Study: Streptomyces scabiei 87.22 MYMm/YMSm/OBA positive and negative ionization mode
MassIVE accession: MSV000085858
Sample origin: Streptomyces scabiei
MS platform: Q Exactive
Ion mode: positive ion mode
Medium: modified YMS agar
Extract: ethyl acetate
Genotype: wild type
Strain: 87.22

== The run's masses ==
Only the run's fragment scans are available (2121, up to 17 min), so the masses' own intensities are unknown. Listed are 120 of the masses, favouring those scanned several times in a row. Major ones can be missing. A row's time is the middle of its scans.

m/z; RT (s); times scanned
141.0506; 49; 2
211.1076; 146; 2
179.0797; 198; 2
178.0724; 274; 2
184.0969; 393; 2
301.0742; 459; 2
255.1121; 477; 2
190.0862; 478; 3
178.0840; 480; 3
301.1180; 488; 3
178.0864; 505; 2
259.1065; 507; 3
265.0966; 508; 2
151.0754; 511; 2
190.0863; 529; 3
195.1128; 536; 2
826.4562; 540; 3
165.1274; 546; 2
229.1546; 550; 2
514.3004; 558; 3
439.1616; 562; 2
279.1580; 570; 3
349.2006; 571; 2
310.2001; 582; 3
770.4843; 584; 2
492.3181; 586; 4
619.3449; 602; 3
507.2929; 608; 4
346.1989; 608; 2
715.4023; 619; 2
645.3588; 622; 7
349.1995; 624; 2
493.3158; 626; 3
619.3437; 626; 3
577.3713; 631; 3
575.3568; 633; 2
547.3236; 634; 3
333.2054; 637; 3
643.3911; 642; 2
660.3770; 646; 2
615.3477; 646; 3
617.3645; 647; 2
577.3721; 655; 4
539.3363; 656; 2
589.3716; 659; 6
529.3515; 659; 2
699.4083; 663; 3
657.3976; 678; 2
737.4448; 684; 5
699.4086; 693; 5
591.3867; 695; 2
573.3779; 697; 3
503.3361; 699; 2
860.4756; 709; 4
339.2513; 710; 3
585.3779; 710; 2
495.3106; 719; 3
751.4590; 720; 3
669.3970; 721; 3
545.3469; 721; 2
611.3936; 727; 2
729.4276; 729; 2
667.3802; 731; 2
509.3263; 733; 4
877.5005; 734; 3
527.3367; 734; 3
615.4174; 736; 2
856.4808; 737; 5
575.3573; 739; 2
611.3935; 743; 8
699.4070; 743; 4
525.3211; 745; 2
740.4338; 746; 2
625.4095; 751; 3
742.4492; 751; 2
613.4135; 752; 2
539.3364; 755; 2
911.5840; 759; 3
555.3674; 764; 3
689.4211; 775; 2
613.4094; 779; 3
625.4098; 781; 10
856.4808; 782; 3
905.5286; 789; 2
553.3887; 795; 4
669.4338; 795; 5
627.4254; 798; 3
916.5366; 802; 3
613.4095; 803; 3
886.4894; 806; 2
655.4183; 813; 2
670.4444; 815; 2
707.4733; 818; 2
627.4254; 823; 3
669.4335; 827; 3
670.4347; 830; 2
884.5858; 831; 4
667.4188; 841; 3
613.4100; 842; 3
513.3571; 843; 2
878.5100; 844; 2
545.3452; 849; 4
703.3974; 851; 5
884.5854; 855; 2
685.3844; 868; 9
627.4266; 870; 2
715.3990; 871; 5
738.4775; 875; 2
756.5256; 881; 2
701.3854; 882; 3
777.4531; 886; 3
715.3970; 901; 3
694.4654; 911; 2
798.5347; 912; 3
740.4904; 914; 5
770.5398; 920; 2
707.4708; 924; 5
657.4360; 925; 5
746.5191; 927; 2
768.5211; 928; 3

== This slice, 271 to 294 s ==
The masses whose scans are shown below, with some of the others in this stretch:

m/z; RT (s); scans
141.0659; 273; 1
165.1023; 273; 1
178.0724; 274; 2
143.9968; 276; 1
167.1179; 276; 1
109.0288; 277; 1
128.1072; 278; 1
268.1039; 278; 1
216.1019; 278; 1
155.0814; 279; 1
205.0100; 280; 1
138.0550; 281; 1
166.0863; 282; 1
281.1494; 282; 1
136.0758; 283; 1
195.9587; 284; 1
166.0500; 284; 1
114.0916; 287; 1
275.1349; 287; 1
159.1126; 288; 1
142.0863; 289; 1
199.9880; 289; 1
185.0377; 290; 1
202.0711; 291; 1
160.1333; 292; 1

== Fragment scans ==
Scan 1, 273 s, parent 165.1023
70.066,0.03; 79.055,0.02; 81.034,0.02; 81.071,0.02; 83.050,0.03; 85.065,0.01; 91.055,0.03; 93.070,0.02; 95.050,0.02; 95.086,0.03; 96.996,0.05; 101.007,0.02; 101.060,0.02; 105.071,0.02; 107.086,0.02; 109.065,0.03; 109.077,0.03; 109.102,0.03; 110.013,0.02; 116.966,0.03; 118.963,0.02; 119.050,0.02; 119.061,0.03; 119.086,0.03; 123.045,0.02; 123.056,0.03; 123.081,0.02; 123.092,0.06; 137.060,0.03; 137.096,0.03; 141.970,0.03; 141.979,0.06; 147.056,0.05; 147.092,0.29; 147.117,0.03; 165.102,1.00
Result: Composition C9H13N2O+; not identified further. (p = 0.98).
Peaks:
- 70.066 C4H8N+
- 79.055 C6H7+
- 81.034 C5H5O+
- 81.071 C6H9+
- 83.050 C5H7O+
- 85.065 C5H9O+
- 91.055 C7H7+
- 93.070 C7H9+
- 95.050 C6H7O+
- 95.086 C7H11+
- 105.071 C8H9+
- 107.086 C8H11+
- 109.065 C7H9O+
- 109.077 C6H9N2+
- 109.102 C8H13+
- 119.061 C7H7N2+
- 123.056 C6H7N2O+
- 123.081 C8H11O+
- 123.092 C7H11N2+
- 147.092 C9H11N2+
- 165.102 precursor

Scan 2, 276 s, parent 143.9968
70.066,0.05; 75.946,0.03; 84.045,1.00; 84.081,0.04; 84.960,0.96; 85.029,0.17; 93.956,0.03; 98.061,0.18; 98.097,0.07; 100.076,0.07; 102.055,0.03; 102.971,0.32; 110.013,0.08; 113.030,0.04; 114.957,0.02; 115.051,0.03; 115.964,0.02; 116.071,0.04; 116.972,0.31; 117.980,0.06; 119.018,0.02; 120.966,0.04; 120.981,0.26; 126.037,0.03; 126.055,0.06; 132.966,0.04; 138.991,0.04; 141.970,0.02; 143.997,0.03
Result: Formula: undetermined. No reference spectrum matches.

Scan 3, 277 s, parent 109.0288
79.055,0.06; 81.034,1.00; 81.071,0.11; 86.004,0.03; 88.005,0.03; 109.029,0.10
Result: Composition C6H5O2+; not identified further. (p = 1.00).
Peaks:
- 81.034 C5H5O+
- 109.029 precursor
Candidates, with the chance of each:
- 1,4-benzoquinone, O=C1C=CC(=O)C=C1 as [M+H]+: 0.23
- 1,2-Benzoquinone, O=C1C=CC=CC1=O as [M+H]+: 0.15
- 5-Hydroxymethyl-2-furancarboxaldehyde, O=Cc1ccc(CO)o1 as [M+H-H2O]+: 0.14
- Pyrogallol, Oc1cccc(O)c1O as [M+H-H2O]+: 0.04
- Hydroxyquinol, Oc1ccc(O)c(O)c1 as [M+H-H2O]+: 0.03
- not listed: 0.41

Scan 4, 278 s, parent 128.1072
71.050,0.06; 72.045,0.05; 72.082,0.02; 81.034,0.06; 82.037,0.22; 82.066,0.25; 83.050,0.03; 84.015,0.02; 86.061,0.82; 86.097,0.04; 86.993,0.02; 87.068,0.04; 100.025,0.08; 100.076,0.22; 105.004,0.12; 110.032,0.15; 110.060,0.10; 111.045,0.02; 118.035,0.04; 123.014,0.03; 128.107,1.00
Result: Ion C7H14NO+, likely [M+H]+ of C7H13NO; structure open. (p = 0.79).
Peaks:
- 71.050 C4H7O+
- 72.045 C3H6NO+
- 82.066 C5H8N+
- 86.061 C4H8NO+
- 86.097 C5H12N+
- 100.076 C5H10NO+
- 128.107 precursor

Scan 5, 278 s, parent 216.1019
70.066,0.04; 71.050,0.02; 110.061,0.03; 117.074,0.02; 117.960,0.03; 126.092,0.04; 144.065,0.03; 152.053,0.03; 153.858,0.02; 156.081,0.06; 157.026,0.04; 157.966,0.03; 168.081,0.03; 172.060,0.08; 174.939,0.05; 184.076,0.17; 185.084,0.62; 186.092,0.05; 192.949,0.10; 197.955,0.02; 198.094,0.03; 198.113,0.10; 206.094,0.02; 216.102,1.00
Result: Ion C13H14NO2+, likely [M+H]+ of C13H13NO2; structure open. (p = 0.77).
Peaks:
- 70.066 C4H8N+
- 110.061 C6H8NO+
- 156.081 C11H10N+
- 168.081 C12H10N+
- 184.076 C12H10NO+
- 185.084 C12H11NO+•
- 186.092 C12H12NO+
- 216.102 precursor

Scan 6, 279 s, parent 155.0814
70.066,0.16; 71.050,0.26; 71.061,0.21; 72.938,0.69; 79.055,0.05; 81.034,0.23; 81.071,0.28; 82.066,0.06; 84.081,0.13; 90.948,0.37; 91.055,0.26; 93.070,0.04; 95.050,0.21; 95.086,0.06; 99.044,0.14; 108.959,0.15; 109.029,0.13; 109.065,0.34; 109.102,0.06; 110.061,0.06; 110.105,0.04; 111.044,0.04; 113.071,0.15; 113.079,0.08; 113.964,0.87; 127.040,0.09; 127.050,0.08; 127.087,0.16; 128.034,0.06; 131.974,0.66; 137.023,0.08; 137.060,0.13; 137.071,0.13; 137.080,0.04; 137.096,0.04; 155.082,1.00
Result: Ion C7H11N2O2+, likely [M+H]+ of C7H10N2O2; structure open.

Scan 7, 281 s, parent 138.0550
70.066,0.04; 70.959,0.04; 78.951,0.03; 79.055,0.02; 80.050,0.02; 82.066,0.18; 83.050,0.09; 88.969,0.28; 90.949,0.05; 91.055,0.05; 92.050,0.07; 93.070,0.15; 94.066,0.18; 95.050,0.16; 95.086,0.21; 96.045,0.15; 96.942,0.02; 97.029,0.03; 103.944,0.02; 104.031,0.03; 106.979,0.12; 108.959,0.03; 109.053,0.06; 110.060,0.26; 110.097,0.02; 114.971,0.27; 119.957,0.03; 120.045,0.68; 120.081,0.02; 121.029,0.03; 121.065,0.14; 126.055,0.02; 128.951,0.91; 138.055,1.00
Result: Composition C7H8NO2+; not identified further.

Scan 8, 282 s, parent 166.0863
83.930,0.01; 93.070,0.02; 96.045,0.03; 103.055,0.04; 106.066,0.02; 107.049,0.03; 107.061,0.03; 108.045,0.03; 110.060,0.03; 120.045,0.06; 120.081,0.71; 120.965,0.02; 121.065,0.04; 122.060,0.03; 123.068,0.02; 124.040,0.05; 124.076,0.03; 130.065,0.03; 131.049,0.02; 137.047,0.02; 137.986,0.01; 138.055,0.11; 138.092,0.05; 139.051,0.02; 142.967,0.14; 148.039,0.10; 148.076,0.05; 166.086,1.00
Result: Tentatively Phenylalanine, NC(Cc1ccccc1)C(=O)O (C9H11NO2, [M+H]+). (p = 0.65).
Peaks:
- 96.045 C5H6NO+
- 103.055 C8H7+
- 107.049 C7H7O+
- 108.045 C6H6NO+
- 110.060 C6H8NO+
- 120.045 C7H6NO+
- 120.081 C8H10N+
- 121.065 C8H9O+
- 122.060 C7H8NO+
- 124.040 C6H6NO2+
- 124.076 C7H10NO+
- 138.055 C7H8NO2+
- 138.092 C8H12NO+
- 148.076 C9H10NO+
- 166.086 precursor
Candidates for C9H11NO2 [M+H]+, with the chance of each:
- Phenylalanine, NC(Cc1ccccc1)C(=O)O: 0.65
- not listed: 0.35

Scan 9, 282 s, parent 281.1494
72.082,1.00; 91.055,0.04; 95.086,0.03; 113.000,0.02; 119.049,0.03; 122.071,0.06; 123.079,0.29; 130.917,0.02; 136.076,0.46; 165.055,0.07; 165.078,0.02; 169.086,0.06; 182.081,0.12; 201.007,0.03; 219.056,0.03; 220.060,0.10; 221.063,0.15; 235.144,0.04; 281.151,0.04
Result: Ion C14H21N2O4+, likely [M+H]+ of C14H20N2O4; structure open. (p = 0.97). Class: Carboxylic acids and derivatives.
Peaks:
- 72.082 C4H10N+
- 91.055 C7H7+
- 136.076 C8H10NO+
- 165.055 C9H9O3+
- 169.086 C9H13O3+
- 182.081 C9H12NO3+
- 281.151 precursor

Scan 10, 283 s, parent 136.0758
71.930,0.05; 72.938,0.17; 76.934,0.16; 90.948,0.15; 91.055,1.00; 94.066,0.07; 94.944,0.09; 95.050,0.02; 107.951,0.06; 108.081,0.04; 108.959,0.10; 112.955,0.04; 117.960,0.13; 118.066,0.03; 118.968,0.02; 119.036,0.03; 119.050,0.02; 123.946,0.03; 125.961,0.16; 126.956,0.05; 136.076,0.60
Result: Composition C8H10NO+; not identified further. (p = 1.00).
Peaks:
- 91.055 C7H7+
- 94.066 C6H8N+
- 136.076 precursor

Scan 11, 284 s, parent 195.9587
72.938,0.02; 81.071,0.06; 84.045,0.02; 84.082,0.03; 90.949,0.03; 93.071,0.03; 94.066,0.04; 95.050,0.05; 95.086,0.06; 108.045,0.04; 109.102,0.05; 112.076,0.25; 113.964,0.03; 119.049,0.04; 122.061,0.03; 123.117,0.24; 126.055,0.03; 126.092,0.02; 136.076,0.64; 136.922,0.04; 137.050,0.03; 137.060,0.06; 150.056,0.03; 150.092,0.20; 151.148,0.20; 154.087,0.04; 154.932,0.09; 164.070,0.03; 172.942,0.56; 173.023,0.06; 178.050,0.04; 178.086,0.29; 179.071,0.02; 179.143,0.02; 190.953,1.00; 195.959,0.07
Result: Formula: undetermined. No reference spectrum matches.

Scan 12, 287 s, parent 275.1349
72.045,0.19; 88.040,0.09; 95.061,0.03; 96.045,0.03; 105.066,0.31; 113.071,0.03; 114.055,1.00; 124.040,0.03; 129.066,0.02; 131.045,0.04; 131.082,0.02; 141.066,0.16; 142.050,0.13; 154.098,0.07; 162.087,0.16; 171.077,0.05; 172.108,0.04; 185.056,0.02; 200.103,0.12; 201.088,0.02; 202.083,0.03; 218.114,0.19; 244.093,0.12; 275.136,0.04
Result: Ion C10H19N4O5+, likely [M+H]+ of C10H18N4O5; structure open. (p = 0.99).
Peaks:
- 72.045 C3H6NO+
- 88.040 C3H6NO2+
- 105.066 C3H9N2O2+
- 114.055 C5H8NO2+
- 141.066 C6H9N2O2+
- 142.050 C6H8NO3+
- 154.098 C7H12N3O+
- 162.087 C5H12N3O3+
- 171.077 C7H11N2O3+
- 200.103 C8H14N3O3+
- 218.114 C8H16N3O4+
- 244.093 C9H14N3O5+
- 275.136 precursor

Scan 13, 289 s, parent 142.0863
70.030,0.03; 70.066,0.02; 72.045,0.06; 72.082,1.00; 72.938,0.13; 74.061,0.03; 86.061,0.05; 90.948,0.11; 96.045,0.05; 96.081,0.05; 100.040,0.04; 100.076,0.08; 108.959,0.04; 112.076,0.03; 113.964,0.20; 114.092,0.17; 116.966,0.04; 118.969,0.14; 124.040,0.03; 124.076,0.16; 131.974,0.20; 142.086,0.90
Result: Composition C7H12NO2+; not identified further. (p = 0.99).
Peaks:
- 72.045 C3H6NO+
- 72.082 C4H10N+
- 86.061 C4H8NO+
- 96.045 C5H6NO+
- 96.081 C6H10N+
- 100.040 C4H6NO2+
- 100.076 C5H10NO+
- 114.092 C6H12NO+
- 124.076 C7H10NO+
- 142.086 precursor

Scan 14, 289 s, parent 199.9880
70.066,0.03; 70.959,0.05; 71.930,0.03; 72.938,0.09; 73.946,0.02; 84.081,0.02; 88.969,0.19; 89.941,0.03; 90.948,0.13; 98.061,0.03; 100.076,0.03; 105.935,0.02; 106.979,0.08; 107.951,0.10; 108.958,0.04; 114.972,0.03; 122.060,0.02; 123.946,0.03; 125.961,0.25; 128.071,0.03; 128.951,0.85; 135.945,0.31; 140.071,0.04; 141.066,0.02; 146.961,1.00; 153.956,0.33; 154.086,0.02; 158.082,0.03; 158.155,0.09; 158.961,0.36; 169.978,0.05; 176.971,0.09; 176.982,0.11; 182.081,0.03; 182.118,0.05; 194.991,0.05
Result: Likely inorganic or metal-containing ion. (p = 0.80)

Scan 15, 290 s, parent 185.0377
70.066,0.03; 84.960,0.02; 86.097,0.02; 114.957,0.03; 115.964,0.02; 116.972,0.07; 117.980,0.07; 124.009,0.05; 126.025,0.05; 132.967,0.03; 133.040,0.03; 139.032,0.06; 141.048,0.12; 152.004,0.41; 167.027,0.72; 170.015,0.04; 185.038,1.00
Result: Ion C7H9N2O2S+, likely [M+H]+ of C7H8N2O2S; structure open. (p = 0.93).
Peaks:
- 70.066 C4H8N+
- 133.040 C7H5N2O+
- 139.032 C6H7N2S+
- 141.048 C6H9N2S+
- 152.004 C6H4N2OS+•
- 167.027 C7H7N2OS+
- 185.038 precursor
Candidates for C7H8N2O2S [M+H]+, with the chance of each:
- 3-amino-2-methylsulfanylpyridine-4-carboxylic acid, CSc1nccc(C(=O)O)c1N: 0.23
- 3-(2-methylsulfanyl-1H-imidazol-5-yl)prop-2-enoic acid, CSc1ncc(C=CC(=O)O)[nH]1: 0.07
- not listed: 0.70

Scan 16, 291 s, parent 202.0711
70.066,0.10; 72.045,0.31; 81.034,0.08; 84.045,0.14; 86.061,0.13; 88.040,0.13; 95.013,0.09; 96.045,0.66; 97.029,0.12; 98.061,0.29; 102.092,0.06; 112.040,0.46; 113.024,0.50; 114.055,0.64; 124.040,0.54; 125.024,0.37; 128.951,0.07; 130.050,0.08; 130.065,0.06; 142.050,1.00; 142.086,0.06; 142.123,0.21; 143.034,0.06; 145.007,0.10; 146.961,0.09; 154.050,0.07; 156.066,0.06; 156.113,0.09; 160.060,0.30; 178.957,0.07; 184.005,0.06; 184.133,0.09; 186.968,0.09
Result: Composition C8H12NO5+; not identified further. (p = 1.00).
Peaks:
- 70.066 C4H8N+
- 72.045 C3H6NO+
- 81.034 C5H5O+
- 84.045 C4H6NO+
- 86.061 C4H8NO+
- 88.040 C3H6NO2+
- 95.013 C5H3O2+
- 96.045 C5H6NO+
- 97.029 C5H5O2+
- 98.061 C5H8NO+
- 102.092 C5H12NO+
- 112.040 C5H6NO2+
- 113.024 C5H5O3+
- 114.055 C5H8NO2+
- 124.040 C6H6NO2+
- 125.024 C6H5O3+
- 130.050 C5H8NO3+
- 142.050 C6H8NO3+
- 143.034 C6H7O4+
- 154.050 C7H8NO3+
- 156.066 C7H10NO3+
- 160.060 C6H10NO4+
Candidates, with the chance of each:
- CC(=O)NC1C(=O)OC(CO)C(O)C1O as [M+H-H2O]+: 0.22
- CC(=O)NC1=CC(O)C(CO)OC1=O as [M+H]+: 0.12
- CC(=O)NC1C2OCC(O2)C2OC12O as [M+H]+: 0.05
- not listed: 0.61

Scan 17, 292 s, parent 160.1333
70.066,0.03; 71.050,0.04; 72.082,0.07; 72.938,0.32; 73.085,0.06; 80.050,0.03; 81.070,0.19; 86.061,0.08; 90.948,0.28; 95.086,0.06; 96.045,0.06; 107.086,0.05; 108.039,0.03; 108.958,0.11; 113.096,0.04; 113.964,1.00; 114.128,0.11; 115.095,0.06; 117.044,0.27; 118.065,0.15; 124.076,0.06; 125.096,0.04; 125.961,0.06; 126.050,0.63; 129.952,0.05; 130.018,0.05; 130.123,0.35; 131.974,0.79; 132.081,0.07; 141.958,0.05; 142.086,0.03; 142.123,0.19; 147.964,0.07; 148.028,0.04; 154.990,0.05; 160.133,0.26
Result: Composition C8H18NO2+; not identified further. Much of the strong signal is not assigned to this ion.

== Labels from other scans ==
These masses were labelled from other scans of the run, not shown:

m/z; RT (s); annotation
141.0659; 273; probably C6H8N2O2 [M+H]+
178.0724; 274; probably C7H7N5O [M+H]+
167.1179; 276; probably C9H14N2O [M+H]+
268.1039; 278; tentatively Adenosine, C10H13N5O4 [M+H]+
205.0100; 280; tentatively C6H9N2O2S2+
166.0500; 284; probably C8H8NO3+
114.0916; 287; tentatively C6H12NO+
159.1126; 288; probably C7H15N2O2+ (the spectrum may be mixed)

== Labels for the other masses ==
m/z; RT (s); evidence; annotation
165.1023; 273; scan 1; C9H13N2O+
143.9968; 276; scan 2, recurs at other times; not assigned (perhaps background, or a peak's tail)
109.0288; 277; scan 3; C6H5O2+
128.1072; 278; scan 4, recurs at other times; probably C7H13NO [M+H]+ (perhaps background, or a peak's tail)
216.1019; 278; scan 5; probably C13H13NO2 [M+H]+
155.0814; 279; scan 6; probably C7H10N2O2 [M+H]+
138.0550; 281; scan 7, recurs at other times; probably C7H8NO2+ (perhaps background, or a peak's tail)
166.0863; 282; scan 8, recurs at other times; tentatively Phenylalanine, C9H11NO2 [M+H]+ (perhaps background, or a peak's tail)
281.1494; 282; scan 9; probably C14H20N2O4 [M+H]+
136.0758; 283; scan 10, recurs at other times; C8H10NO+ (perhaps background, or a peak's tail)
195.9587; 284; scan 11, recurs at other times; not assigned (perhaps background, or a peak's tail)
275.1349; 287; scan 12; probably C10H18N4O5 [M+H]+
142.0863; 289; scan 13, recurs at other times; C7H12NO2+ (perhaps background, or a peak's tail)
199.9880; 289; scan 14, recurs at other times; probably an inorganic or metal-containing ion (perhaps background, or a peak's tail)
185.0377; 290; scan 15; probably C7H8N2O2S [M+H]+
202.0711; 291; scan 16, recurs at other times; C8H12NO5+ (perhaps background, or a peak's tail)
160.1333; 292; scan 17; probably C8H18NO2+ (the spectrum may be mixed)